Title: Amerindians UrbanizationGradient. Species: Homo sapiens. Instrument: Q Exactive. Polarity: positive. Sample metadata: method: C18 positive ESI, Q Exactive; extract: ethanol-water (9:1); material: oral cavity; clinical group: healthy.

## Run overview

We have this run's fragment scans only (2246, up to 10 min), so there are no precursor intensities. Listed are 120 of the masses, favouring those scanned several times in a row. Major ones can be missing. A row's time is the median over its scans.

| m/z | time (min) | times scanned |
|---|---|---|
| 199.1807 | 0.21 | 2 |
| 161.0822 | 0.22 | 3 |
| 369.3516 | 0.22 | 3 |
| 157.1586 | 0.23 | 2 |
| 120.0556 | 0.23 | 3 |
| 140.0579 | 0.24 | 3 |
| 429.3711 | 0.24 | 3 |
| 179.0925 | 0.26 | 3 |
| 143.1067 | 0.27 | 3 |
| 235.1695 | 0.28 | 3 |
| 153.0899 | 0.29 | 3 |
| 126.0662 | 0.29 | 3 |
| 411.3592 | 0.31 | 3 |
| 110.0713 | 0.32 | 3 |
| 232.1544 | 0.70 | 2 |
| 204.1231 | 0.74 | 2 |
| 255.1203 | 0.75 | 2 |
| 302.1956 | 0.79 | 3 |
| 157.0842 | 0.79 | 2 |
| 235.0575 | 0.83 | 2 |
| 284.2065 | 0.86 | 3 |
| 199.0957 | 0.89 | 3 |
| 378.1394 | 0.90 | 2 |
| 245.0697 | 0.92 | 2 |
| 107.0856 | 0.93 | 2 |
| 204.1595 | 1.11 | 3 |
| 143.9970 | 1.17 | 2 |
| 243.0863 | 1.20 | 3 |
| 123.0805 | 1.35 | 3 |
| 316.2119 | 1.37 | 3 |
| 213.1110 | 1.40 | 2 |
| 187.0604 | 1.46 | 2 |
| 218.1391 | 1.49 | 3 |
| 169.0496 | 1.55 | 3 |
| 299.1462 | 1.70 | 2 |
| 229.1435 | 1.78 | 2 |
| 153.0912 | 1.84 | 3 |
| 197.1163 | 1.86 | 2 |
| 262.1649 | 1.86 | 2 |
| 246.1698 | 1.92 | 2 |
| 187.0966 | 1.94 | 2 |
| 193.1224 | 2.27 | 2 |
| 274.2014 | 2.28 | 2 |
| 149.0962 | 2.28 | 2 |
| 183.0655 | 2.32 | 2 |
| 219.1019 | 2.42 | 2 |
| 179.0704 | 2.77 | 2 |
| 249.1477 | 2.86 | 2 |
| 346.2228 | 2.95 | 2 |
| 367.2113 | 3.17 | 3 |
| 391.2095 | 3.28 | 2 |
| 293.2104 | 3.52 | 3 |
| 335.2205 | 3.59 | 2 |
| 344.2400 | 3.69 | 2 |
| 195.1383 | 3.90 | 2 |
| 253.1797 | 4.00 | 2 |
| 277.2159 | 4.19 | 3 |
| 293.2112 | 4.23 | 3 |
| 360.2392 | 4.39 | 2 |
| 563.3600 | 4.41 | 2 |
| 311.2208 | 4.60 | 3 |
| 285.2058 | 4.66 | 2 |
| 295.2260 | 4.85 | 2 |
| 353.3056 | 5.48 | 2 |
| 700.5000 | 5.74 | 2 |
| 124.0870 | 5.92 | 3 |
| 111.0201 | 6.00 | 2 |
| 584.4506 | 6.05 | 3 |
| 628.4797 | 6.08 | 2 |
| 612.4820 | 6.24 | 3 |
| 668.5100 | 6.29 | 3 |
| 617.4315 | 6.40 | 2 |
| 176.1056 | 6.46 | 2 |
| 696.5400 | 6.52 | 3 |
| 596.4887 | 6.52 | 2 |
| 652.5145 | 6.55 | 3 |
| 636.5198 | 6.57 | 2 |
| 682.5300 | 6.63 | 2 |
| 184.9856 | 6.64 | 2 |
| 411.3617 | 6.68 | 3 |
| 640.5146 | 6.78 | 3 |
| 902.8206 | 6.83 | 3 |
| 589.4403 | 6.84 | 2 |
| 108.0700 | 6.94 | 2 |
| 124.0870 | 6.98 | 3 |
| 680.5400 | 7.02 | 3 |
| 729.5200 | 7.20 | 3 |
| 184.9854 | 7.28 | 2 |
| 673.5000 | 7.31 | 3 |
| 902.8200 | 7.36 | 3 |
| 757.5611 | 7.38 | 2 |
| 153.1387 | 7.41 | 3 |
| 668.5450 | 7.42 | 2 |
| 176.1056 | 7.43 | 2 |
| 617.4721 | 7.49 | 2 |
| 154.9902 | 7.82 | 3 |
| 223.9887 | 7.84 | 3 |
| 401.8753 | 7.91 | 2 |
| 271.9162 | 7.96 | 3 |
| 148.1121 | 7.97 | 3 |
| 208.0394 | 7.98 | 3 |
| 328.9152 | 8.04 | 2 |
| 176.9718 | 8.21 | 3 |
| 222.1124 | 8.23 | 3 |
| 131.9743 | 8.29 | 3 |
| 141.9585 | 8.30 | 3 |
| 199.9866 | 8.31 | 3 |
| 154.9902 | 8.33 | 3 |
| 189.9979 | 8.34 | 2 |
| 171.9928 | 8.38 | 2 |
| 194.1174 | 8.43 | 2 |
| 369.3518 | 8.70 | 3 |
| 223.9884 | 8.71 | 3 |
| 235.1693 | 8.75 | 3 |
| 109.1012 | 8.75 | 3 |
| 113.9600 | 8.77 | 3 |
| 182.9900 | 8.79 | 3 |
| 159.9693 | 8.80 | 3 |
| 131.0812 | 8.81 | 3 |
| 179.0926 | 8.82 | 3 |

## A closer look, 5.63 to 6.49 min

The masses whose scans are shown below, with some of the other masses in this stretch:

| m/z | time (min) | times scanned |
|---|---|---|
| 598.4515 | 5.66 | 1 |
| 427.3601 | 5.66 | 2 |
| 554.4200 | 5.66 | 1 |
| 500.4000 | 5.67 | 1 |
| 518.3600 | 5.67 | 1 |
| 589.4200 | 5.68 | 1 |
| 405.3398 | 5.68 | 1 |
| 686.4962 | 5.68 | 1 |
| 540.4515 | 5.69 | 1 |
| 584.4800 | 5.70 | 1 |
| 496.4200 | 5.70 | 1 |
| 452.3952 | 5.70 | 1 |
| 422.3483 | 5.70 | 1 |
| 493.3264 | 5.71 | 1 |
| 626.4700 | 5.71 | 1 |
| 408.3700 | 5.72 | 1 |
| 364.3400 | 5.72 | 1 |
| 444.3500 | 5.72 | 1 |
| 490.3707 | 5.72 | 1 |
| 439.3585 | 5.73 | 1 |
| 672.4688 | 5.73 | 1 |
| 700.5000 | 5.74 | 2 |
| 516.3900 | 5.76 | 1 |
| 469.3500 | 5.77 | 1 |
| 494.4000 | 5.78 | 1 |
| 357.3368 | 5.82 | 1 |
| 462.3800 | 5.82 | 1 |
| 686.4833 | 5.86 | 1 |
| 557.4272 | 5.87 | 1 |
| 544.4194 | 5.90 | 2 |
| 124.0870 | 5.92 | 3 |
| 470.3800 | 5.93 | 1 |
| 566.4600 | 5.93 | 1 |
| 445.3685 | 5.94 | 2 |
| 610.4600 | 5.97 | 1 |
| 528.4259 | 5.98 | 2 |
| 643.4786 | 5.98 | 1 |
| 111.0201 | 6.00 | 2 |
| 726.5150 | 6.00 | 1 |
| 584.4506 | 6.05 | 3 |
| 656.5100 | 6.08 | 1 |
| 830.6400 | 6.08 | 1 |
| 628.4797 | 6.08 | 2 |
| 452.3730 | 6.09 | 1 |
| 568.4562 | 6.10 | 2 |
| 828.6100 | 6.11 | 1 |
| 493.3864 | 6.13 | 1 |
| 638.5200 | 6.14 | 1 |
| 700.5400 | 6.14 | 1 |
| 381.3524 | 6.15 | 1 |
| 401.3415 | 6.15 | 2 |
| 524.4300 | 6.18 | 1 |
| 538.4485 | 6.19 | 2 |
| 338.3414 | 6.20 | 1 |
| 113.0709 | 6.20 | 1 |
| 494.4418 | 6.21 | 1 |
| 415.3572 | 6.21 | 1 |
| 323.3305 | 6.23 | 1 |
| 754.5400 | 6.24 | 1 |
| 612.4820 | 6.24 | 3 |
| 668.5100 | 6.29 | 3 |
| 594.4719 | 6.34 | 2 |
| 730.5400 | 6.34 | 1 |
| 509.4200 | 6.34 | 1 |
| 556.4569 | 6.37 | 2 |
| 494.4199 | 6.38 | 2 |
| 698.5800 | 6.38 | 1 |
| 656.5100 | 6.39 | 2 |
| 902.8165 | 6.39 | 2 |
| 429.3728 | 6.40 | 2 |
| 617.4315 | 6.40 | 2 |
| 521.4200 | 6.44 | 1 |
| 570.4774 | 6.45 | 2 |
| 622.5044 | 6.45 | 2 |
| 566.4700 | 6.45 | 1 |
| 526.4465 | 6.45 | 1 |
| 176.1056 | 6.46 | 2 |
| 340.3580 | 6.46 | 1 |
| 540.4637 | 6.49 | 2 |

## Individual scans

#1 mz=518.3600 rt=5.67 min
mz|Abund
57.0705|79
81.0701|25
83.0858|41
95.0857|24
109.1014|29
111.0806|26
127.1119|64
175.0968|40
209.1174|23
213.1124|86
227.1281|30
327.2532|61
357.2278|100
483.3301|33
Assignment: Ion formula probably C27H53NO6P+. A better scan would help confirm this. (p = 0.51).
Assigned peaks:
- 209.1174 = C12H17O3+
- 127.1119 = C8H15O+
- 111.0806 = C7H11O+
- 109.1014 = C8H13+
- 95.0857 = C7H11+
- 83.0858 = C6H11+
- 81.0701 = C6H9+
- 57.0705 = C4H9+

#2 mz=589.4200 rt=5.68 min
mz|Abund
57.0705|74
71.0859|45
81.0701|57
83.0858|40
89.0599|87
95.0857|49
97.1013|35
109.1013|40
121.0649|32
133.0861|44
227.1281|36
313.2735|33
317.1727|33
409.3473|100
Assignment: Fragments with one fitting formula: 109.1013 C8H13+, 97.1013 C7H13+, 95.0857 C7H11+, 89.0599 C4H9O2+, 83.0858 C6H11+, 81.0701 C6H9+, 71.0859 C5H11+, 57.0705 C4H9+. Often a marker: 89.0599 (polyethylene glycol unit); isomers are possible. No formula scored well. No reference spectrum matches.

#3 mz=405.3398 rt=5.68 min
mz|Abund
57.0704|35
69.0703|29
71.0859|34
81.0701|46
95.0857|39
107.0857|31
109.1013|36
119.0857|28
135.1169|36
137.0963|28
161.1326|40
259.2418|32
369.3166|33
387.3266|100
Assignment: Fragments with one fitting formula: 161.1326 C12H17+, 135.1169 C10H15+, 119.0857 C9H11+, 109.1013 C8H13+, 107.0857 C8H11+, 95.0857 C7H11+, 81.0701 C6H9+, 71.0859 C5H11+, 69.0703 C5H9+, 57.0704 C4H9+. No formula scored well. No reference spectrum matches.

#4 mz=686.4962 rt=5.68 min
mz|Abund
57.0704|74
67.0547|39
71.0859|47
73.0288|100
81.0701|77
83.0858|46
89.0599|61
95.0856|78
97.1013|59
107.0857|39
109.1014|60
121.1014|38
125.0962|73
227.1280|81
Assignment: Fragments with one fitting formula: 109.1014 C8H13+, 107.0857 C8H11+, 97.1013 C7H13+, 95.0856 C7H11+, 89.0599 C4H9O2+, 83.0858 C6H11+, 81.0701 C6H9+, 73.0288 C3H5O2+, 71.0859 C5H11+, 67.0547 C5H7+, 57.0704 C4H9+. Often a marker: 89.0599 (polyethylene glycol unit); isomers are possible. No formula scored well. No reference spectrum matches.

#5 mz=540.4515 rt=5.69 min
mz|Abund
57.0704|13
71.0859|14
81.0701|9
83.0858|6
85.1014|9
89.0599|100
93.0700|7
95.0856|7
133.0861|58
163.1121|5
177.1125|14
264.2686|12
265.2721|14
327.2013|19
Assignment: Fragments with one fitting formula: 163.1121 C11H15O+, 95.0856 C7H11+, 93.0700 C7H9+, 89.0599 C4H9O2+, 85.1014 C6H13+, 83.0858 C6H11+, 81.0701 C6H9+, 71.0859 C5H11+, 57.0704 C4H9+. Often a marker: 89.0599 (polyethylene glycol unit); isomers are possible. No formula scored well. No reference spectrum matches.

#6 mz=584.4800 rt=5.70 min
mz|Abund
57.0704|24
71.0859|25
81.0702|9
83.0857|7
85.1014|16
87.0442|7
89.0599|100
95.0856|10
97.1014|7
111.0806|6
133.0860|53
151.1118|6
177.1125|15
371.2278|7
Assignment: Fragments with one fitting formula: 97.1014 C7H13+, 95.0856 C7H11+, 89.0599 C4H9O2+, 87.0442 C4H7O2+, 85.1014 C6H13+, 83.0857 C6H11+, 81.0702 C6H9+, 71.0859 C5H11+, 57.0704 C4H9+. Often a marker: 89.0599 (polyethylene glycol unit); isomers are possible. No formula scored well. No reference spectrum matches.

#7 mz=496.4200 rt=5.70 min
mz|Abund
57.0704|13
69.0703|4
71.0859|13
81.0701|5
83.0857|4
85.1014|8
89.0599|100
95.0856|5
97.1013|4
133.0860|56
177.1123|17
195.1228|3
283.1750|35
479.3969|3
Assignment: Tentatively 3,6,9,12,15,18-Hexaoxadotriacontan-1-ol, CCCCCCCCCCCCCCOCCOCCOCCOCCOCCOCCO or a related isomer (C26H54O7, [M+NH4]+). (p = 0.56). Likely class: Organooxygen compounds.
Assigned peaks:
- 283.1750 = C12H27O7+
- 95.0856 = C7H11+
- 85.1014 = C6H13+
- 81.0701 = C6H9+
- 71.0859 = C5H11+
- 57.0704 = C4H9+

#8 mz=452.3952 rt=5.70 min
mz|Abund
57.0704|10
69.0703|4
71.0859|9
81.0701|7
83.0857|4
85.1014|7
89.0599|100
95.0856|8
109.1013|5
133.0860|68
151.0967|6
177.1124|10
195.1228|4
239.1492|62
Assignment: Likely CCCCCCCCCCCCCCOCCOCCOCCOCCOCCO or a close isomer (C24H50O6, [M+NH4]+). (p = 0.73). Likely class: Organooxygen compounds.
Assigned peaks:
- 239.1492 = C10H23O6+
- 195.1228 = C8H19O5+
- 151.0967 = C6H15O4+
- 109.1013 = C8H13+
- 95.0856 = C7H11+
- 85.1014 = C6H13+
- 83.0857 = C6H11+
- 81.0701 = C6H9+
- 71.0859 = C5H11+
- 69.0703 = C5H9+
- 57.0704 = C4H9+

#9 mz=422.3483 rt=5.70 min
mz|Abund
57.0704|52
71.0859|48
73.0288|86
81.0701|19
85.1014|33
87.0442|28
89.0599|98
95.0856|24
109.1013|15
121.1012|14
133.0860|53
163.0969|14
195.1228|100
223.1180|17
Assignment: Ion C22H48NO6+, likely [M+NH4]+ of C22H44O6; structure open. (p = 0.87). Likely class: Carboxylic acids and derivatives. A better scan would help confirm this.
Ranked candidates for C22H44O6 [M+NH4]+:
- 0.16 CCCCCCCCCCCCCOCCOCCOCCOCCOC=O (in silico)
- 0.84 something else
Assigned peaks:
- 223.1180 = C9H19O6+
- 195.1228 = C8H19O5+
- 163.0969 = C7H15O4+
- 109.1013 = C8H13+
- 95.0856 = C7H11+
- 87.0442 = C4H7O2+
- 85.1014 = C6H13+
- 81.0701 = C6H9+
- 73.0288 = C3H5O2+
- 71.0859 = C5H11+
- 57.0704 = C4H9+

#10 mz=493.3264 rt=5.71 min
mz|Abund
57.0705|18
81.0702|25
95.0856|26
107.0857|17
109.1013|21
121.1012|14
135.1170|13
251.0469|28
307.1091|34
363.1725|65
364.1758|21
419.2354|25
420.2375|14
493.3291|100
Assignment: Ion formula probably C30H46NaO4+. (p = 0.59).
Assigned peaks:
- 493.3291 = C30H46NaO4+ (precursor)
- 135.1170 = C10H15+
- 109.1013 = C8H13+
- 107.0857 = C8H11+
- 95.0856 = C7H11+
- 81.0702 = C6H9+
- 57.0705 = C4H9+

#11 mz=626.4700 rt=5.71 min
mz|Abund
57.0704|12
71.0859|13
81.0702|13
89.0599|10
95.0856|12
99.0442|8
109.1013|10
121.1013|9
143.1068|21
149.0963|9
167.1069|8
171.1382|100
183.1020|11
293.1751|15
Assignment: Fragments with one fitting formula: 109.1013 C8H13+, 95.0856 C7H11+, 89.0599 C4H9O2+, 81.0702 C6H9+, 71.0859 C5H11+, 57.0704 C4H9+. No formula scored well. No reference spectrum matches.

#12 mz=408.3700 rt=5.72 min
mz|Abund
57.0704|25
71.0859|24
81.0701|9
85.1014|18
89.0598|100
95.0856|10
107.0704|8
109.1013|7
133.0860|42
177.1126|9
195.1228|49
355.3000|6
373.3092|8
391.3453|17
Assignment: Tentatively 2-[2-[2-(2-tetradecoxyethoxy)ethoxy]ethoxy]ethanol, CCCCCCCCCCCCCCOCCOCCOCCOCCO or a related isomer (C22H46O5, [M+NH4]+). (p = 0.67). Likely class: Organooxygen compounds.
Assigned peaks:
- 195.1228 = C8H19O5+
- 109.1013 = C8H13+
- 107.0704 = C4H11O3+
- 95.0856 = C7H11+
- 85.1014 = C6H13+
- 81.0701 = C6H9+
- 71.0859 = C5H11+
- 57.0704 = C4H9+

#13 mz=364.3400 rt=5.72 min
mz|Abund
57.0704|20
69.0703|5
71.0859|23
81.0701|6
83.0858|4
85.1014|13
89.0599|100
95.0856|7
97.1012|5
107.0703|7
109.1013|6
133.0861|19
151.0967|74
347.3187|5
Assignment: Tentatively 2-[2-(2-tetradecoxyethoxy)ethoxy]ethanol, CCCCCCCCCCCCCCOCCOCCOCCO or a related isomer (C20H42O4, [M+NH4]+). (p = 0.58). Likely class: Organooxygen compounds.
Assigned peaks:
- 151.0967 = C6H15O4+
- 109.1013 = C8H13+
- 107.0703 = C4H11O3+
- 97.1012 = C7H13+
- 95.0856 = C7H11+
- 85.1014 = C6H13+
- 83.0858 = C6H11+
- 81.0701 = C6H9+
- 71.0859 = C5H11+
- 69.0703 = C5H9+
- 57.0704 = C4H9+

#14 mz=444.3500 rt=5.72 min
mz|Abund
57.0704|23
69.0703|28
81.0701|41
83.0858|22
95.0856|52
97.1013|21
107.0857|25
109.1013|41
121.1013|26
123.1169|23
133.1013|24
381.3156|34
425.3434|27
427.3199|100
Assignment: Fragments with one fitting formula: 123.1169 C9H15+, 109.1013 C8H13+, 107.0857 C8H11+, 97.1013 C7H13+, 95.0856 C7H11+, 83.0858 C6H11+, 81.0701 C6H9+, 69.0703 C5H9+, 57.0704 C4H9+. No formula scored well. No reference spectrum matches.

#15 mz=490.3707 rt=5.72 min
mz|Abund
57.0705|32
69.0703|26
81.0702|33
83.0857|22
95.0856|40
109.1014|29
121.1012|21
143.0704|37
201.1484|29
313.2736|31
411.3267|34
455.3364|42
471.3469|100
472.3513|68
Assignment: Ion formula probably C26H52NO7+. A better scan would help confirm this. (p = 0.72).
Assigned peaks:
- 455.3364 = C26H47O6+
- 313.2736 = C19H37O3+
- 201.1484 = C11H21O3+
- 143.0704 = C7H11O3+
- 109.1014 = C8H13+
- 95.0856 = C7H11+
- 83.0857 = C6H11+
- 81.0702 = C6H9+
- 69.0703 = C5H9+
- 57.0705 = C4H9+

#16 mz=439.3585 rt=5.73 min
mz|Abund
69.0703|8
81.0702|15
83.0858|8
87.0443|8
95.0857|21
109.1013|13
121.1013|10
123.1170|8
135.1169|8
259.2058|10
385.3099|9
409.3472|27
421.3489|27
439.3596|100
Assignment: Ion formula probably C30H47O2+. A better scan would help confirm this. (p = 0.78).
Assigned peaks:
- 439.3596 = C30H47O2+ (precursor)
- 421.3489 = C30H45O+
- 409.3472 = C29H45O+
- 385.3099 = C26H41O2+
- 259.2058 = C18H27O+
- 135.1169 = C10H15+
- 123.1170 = C9H15+
- 109.1013 = C8H13+
- 95.0857 = C7H11+
- 87.0443 = C4H7O2+
- 83.0858 = C6H11+
- 81.0702 = C6H9+
- 69.0703 = C5H9+

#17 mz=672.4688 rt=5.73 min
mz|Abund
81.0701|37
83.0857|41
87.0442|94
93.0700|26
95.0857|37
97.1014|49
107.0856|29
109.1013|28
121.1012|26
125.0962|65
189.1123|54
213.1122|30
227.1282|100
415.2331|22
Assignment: Ion formula probably C36H66NO10+.
Assigned peaks:
- 415.2331 = C21H35O8+
- 227.1282 = C12H19O4+
- 213.1122 = C11H17O4+
- 189.1123 = C9H17O4+
- 109.1013 = C8H13+
- 107.0856 = C8H11+
- 97.1014 = C7H13+
- 95.0857 = C7H11+
- 93.0700 = C7H9+
- 87.0442 = C4H7O2+
- 83.0857 = C6H11+
- 81.0701 = C6H9+

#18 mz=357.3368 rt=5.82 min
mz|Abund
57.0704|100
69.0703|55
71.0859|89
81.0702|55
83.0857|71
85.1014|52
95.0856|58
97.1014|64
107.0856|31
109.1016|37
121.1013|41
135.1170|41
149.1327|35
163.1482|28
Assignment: Ion C22H45O3+, likely [M+H]+ of C22H44O3; structure open. (p = 0.99). Likely class: Fatty Acyls.
Assigned peaks:
- 163.1482 = C12H19+
- 149.1327 = C11H17+
- 135.1170 = C10H15+
- 109.1016 = C8H13+
- 107.0856 = C8H11+
- 97.1014 = C7H13+
- 95.0856 = C7H11+
- 85.1014 = C6H13+
- 83.0857 = C6H11+
- 81.0702 = C6H9+
- 71.0859 = C5H11+
- 69.0703 = C5H9+
- 57.0704 = C4H9+

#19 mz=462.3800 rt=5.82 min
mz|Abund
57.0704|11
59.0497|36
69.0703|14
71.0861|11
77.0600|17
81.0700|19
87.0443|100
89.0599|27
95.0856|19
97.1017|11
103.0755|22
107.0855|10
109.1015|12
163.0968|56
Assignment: Ion formula probably C25H52NO6+. Another ion of the same compound would help confirm this. (p = 0.58).
Assigned peaks:
- 163.0968 = C7H15O4+
- 109.1015 = C8H13+
- 107.0855 = C8H11+
- 103.0755 = C5H11O2+
- 97.1017 = C7H13+
- 95.0856 = C7H11+
- 87.0443 = C4H7O2+
- 81.0700 = C6H9+
- 77.0600 = C3H9O2+
- 71.0861 = C5H11+
- 69.0703 = C5H9+
- 59.0497 = C3H7O+
- 57.0704 = C4H9+

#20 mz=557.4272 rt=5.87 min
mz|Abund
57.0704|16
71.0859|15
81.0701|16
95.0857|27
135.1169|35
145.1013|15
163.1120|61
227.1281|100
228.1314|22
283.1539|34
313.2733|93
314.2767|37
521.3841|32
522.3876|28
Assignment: Fragments with one fitting formula: 163.1120 C11H15O+, 145.1013 C11H13+, 135.1169 C10H15+, 95.0857 C7H11+, 81.0701 C6H9+, 71.0859 C5H11+, 57.0704 C4H9+. Ranked ion formulas (unconfirmed): C29H57N4O6+, score 0.10. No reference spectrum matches.

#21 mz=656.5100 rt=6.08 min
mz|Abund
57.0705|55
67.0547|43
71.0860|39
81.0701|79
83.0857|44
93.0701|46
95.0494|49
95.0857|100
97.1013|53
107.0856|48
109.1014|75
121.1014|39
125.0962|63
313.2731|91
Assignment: Ion C37H70NO8+, likely [M+NH4]+ of C37H66O8; structure open. (p = 0.95). Likely class: Fatty Acyls.
Assigned peaks:
- 313.2731 = C19H37O3+
- 109.1014 = C8H13+
- 107.0856 = C8H11+
- 97.1013 = C7H13+
- 95.0857 = C7H11+
- 95.0494 = C6H7O+
- 93.0701 = C7H9+
- 83.0857 = C6H11+
- 81.0701 = C6H9+
- 71.0860 = C5H11+
- 67.0547 = C5H7+
- 57.0705 = C4H9+

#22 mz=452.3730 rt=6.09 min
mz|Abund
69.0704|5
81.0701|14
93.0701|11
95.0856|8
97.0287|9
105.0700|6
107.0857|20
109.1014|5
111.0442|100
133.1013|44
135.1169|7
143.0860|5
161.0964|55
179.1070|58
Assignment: Ion formula probably C27H50NO4+. (p = 0.59).
Assigned peaks:
- 179.1070 = C11H15O2+
- 161.0964 = C11H13O+
- 143.0860 = C11H11+
- 135.1169 = C10H15+
- 111.0442 = C6H7O2+
- 109.1014 = C8H13+
- 107.0857 = C8H11+
- 105.0700 = C8H9+
- 97.0287 = C5H5O2+
- 95.0856 = C7H11+
- 93.0701 = C7H9+
- 81.0701 = C6H9+
- 69.0704 = C5H9+

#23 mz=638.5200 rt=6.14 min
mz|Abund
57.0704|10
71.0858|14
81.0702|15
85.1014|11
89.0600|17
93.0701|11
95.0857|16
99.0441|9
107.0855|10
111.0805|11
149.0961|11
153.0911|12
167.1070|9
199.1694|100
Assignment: Ion C34H72NO9+, likely [M+NH4]+ of C34H68O9; structure open. (p = 0.99). Likely class: Fatty Acyls.
Ranked candidates for C34H68O9 [M+NH4]+:
- 0.49 CCCCCCCCCCOCCOCCOCCOCCOCCOCCOCCOC(=O)CCCCCCCCC
- 0.51 something else
Assigned peaks:
- 199.1694 = C12H23O2+
- 167.1070 = C10H15O2+
- 153.0911 = C9H13O2+
- 149.0961 = C10H13O+
- 111.0805 = C7H11O+
- 107.0855 = C8H11+
- 99.0441 = C5H7O2+
- 95.0857 = C7H11+
- 93.0701 = C7H9+
- 85.1014 = C6H13+
- 81.0702 = C6H9+
- 71.0858 = C5H11+
- 57.0704 = C4H9+

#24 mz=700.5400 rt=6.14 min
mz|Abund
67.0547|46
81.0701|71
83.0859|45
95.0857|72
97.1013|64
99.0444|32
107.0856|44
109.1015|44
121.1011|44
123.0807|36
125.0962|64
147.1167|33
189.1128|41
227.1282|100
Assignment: Fragments with one fitting formula: 147.1167 C11H15+, 109.1015 C8H13+, 107.0856 C8H11+, 99.0444 C5H7O2+, 97.1013 C7H13+, 95.0857 C7H11+, 83.0859 C6H11+, 81.0701 C6H9+, 67.0547 C5H7+. No formula scored well. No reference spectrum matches.

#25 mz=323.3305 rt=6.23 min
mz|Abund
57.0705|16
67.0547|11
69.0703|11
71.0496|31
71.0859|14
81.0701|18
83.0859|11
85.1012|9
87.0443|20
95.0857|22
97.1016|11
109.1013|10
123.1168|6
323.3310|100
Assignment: The ion is C22H43O+. (p = 0.99).
Assigned peaks:
- 323.3310 = C22H43O+ (precursor)
- 123.1168 = C9H15+
- 109.1013 = C8H13+
- 97.1016 = C7H13+
- 95.0857 = C7H11+
- 85.1012 = C6H13+
- 83.0859 = C6H11+
- 81.0701 = C6H9+
- 71.0859 = C5H11+
- 71.0496 = C4H7O+
- 69.0703 = C5H9+
- 67.0547 = C5H7+
- 57.0705 = C4H9+

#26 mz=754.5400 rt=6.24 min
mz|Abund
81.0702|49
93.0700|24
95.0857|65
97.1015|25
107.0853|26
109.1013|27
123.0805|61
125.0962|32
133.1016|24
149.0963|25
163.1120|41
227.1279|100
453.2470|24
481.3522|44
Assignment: Ranked ion formulas (unconfirmed): C42H77NO8P+, score 0.63. If right, neutral C42H76NO8P, [M+H]+. Under C42H77NO8P+: assigned product ions: 227.1279 C12H19O4+, 163.1120 C11H15O+, 149.0963 C10H13O+, 109.1013 C8H13+, 107.0853 C8H11+, 97.1015 C7H13+, 95.0857 C7H11+, 93.0700 C7H9+, 81.0702 C6H9+. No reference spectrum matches.

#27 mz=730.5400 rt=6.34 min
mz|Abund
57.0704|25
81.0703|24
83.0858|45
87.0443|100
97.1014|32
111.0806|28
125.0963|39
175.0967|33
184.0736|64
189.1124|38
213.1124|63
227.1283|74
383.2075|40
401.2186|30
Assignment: PC 32:2, C40H76NO8P, [M+H]+; phosphatidylcholine by its class-specific fragments. Only the total of carbons and double bonds is known.
Assigned peaks:
- 227.1283 = C12H19O4+
- 213.1124 = C11H17O4+
- 189.1124 = C9H17O4+
- 184.0736 = C5H15NO4P+
- 175.0967 = C8H15O4+
- 111.0806 = C7H11O+
- 97.1014 = C7H13+
- 87.0443 = C4H7O2+
- 83.0858 = C6H11+
- 81.0703 = C6H9+
- 57.0704 = C4H9+

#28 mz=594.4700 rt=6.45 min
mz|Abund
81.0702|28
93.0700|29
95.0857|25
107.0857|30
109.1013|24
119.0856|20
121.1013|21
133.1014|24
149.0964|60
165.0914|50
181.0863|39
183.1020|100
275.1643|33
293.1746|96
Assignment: Ion C35H64NO6+, likely [M+NH4]+ of C35H60O6; structure open. A better scan would help confirm this. (p = 0.81).
Assigned peaks:
- 293.1746 = C17H25O4+
- 275.1643 = C17H23O3+
- 183.1020 = C10H15O3+
- 181.0863 = C10H13O3+
- 165.0914 = C10H13O2+
- 149.0964 = C10H13O+
- 119.0856 = C9H11+
- 109.1013 = C8H13+
- 107.0857 = C8H11+
- 95.0857 = C7H11+
- 93.0700 = C7H9+
- 81.0702 = C6H9+

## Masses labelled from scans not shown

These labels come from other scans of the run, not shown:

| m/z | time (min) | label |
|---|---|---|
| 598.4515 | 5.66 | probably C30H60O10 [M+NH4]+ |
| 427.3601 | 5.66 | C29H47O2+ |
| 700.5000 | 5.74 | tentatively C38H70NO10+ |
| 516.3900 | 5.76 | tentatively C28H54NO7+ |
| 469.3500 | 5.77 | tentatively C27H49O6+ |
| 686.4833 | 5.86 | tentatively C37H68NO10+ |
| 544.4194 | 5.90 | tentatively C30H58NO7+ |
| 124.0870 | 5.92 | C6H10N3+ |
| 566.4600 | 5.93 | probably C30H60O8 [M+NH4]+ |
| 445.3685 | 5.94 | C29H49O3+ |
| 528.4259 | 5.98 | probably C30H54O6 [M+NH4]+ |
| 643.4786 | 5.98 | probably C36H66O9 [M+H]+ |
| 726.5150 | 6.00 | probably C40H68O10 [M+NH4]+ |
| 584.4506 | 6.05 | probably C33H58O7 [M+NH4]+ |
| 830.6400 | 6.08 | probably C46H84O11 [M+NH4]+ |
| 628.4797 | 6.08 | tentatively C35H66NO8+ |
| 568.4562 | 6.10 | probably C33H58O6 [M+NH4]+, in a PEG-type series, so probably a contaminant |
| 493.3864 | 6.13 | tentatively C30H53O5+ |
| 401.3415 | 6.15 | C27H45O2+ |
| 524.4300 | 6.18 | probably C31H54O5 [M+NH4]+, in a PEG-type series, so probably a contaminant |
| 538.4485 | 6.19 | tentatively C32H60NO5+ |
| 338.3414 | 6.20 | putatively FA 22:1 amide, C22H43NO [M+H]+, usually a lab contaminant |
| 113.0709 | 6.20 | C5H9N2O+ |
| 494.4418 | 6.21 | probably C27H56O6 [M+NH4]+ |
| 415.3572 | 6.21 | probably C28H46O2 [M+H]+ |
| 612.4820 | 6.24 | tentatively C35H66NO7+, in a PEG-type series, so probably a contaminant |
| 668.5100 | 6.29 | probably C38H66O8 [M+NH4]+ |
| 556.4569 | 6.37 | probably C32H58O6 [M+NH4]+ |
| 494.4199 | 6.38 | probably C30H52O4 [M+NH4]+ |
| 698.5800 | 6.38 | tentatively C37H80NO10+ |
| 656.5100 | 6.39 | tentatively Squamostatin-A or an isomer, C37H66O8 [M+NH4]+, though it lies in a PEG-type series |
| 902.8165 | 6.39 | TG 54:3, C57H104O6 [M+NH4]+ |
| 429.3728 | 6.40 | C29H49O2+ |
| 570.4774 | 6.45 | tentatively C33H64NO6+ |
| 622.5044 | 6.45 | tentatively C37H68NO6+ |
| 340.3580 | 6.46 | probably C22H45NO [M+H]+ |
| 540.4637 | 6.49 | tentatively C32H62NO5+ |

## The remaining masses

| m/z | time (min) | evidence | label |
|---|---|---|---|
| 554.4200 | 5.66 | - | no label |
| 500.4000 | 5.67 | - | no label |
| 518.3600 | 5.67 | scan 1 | tentatively C27H53NO6P+ |
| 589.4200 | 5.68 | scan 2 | no label |
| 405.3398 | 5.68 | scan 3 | no label |
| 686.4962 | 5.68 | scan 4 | no label |
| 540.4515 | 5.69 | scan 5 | no label |
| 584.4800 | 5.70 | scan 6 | no label |
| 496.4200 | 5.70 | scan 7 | tentatively 3,6,9,12,15,18-Hexaoxadotriacontan-1-ol or an isomer, C26H54O7 [M+NH4]+, usually a lab contaminant |
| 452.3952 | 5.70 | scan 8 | likely CCCCCCCCCCCCCCOCCOCCOCCOCCOCCO or an isomer, C24H50O6 [M+NH4]+, usually a lab contaminant |
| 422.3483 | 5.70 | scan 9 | probably C22H44O6 [M+NH4]+ |
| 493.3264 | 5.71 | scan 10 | tentatively C30H46NaO4+ |
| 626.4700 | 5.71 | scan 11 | no label |
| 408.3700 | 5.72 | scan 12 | tentatively 2-[2-[2-(2-tetradecoxyethoxy)ethoxy]ethoxy]ethanol or an isomer, C22H46O5 [M+NH4]+, usually a lab contaminant |
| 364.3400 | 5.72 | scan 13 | tentatively 2-[2-(2-tetradecoxyethoxy)ethoxy]ethanol or an isomer, C20H42O4 [M+NH4]+, usually a lab contaminant |
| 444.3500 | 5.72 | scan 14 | no label |
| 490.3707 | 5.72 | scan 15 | tentatively C26H52NO7+ |
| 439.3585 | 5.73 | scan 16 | tentatively C30H47O2+ |
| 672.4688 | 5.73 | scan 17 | tentatively C36H66NO10+ |
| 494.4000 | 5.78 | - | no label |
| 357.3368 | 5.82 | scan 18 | probably C22H44O3 [M+H]+ |
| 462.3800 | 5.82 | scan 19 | tentatively C25H52NO6+ |
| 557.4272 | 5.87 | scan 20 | no label |
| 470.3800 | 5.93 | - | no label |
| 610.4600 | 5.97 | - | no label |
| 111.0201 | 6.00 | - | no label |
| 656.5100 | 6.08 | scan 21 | probably C37H66O8 [M+NH4]+, in a PEG-type series, so probably a contaminant |
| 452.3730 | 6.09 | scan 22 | tentatively C27H50NO4+ |
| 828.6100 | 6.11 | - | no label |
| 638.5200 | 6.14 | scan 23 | probably C34H68O9 [M+NH4]+ |
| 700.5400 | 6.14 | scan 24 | no label |
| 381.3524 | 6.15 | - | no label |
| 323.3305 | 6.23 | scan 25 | C22H43O+ |
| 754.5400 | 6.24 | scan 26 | no label |
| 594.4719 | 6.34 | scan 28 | probably C35H60O6 [M+NH4]+ |
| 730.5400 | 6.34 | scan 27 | PC 32:2, C40H76NO8P [M+H]+ |
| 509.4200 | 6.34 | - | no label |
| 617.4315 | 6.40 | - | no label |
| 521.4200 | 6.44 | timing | probably [M+H-H2O]+ of the molecule that gives 556.4569 (C32H58O6) |
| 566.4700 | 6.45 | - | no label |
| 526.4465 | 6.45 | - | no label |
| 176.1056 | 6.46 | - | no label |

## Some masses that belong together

- At 6.37 min, 2 masses probably come from one molecule, C32H58O6: 556.4569 [M+NH4]+ and 521.4200 [M+H-H2O]+.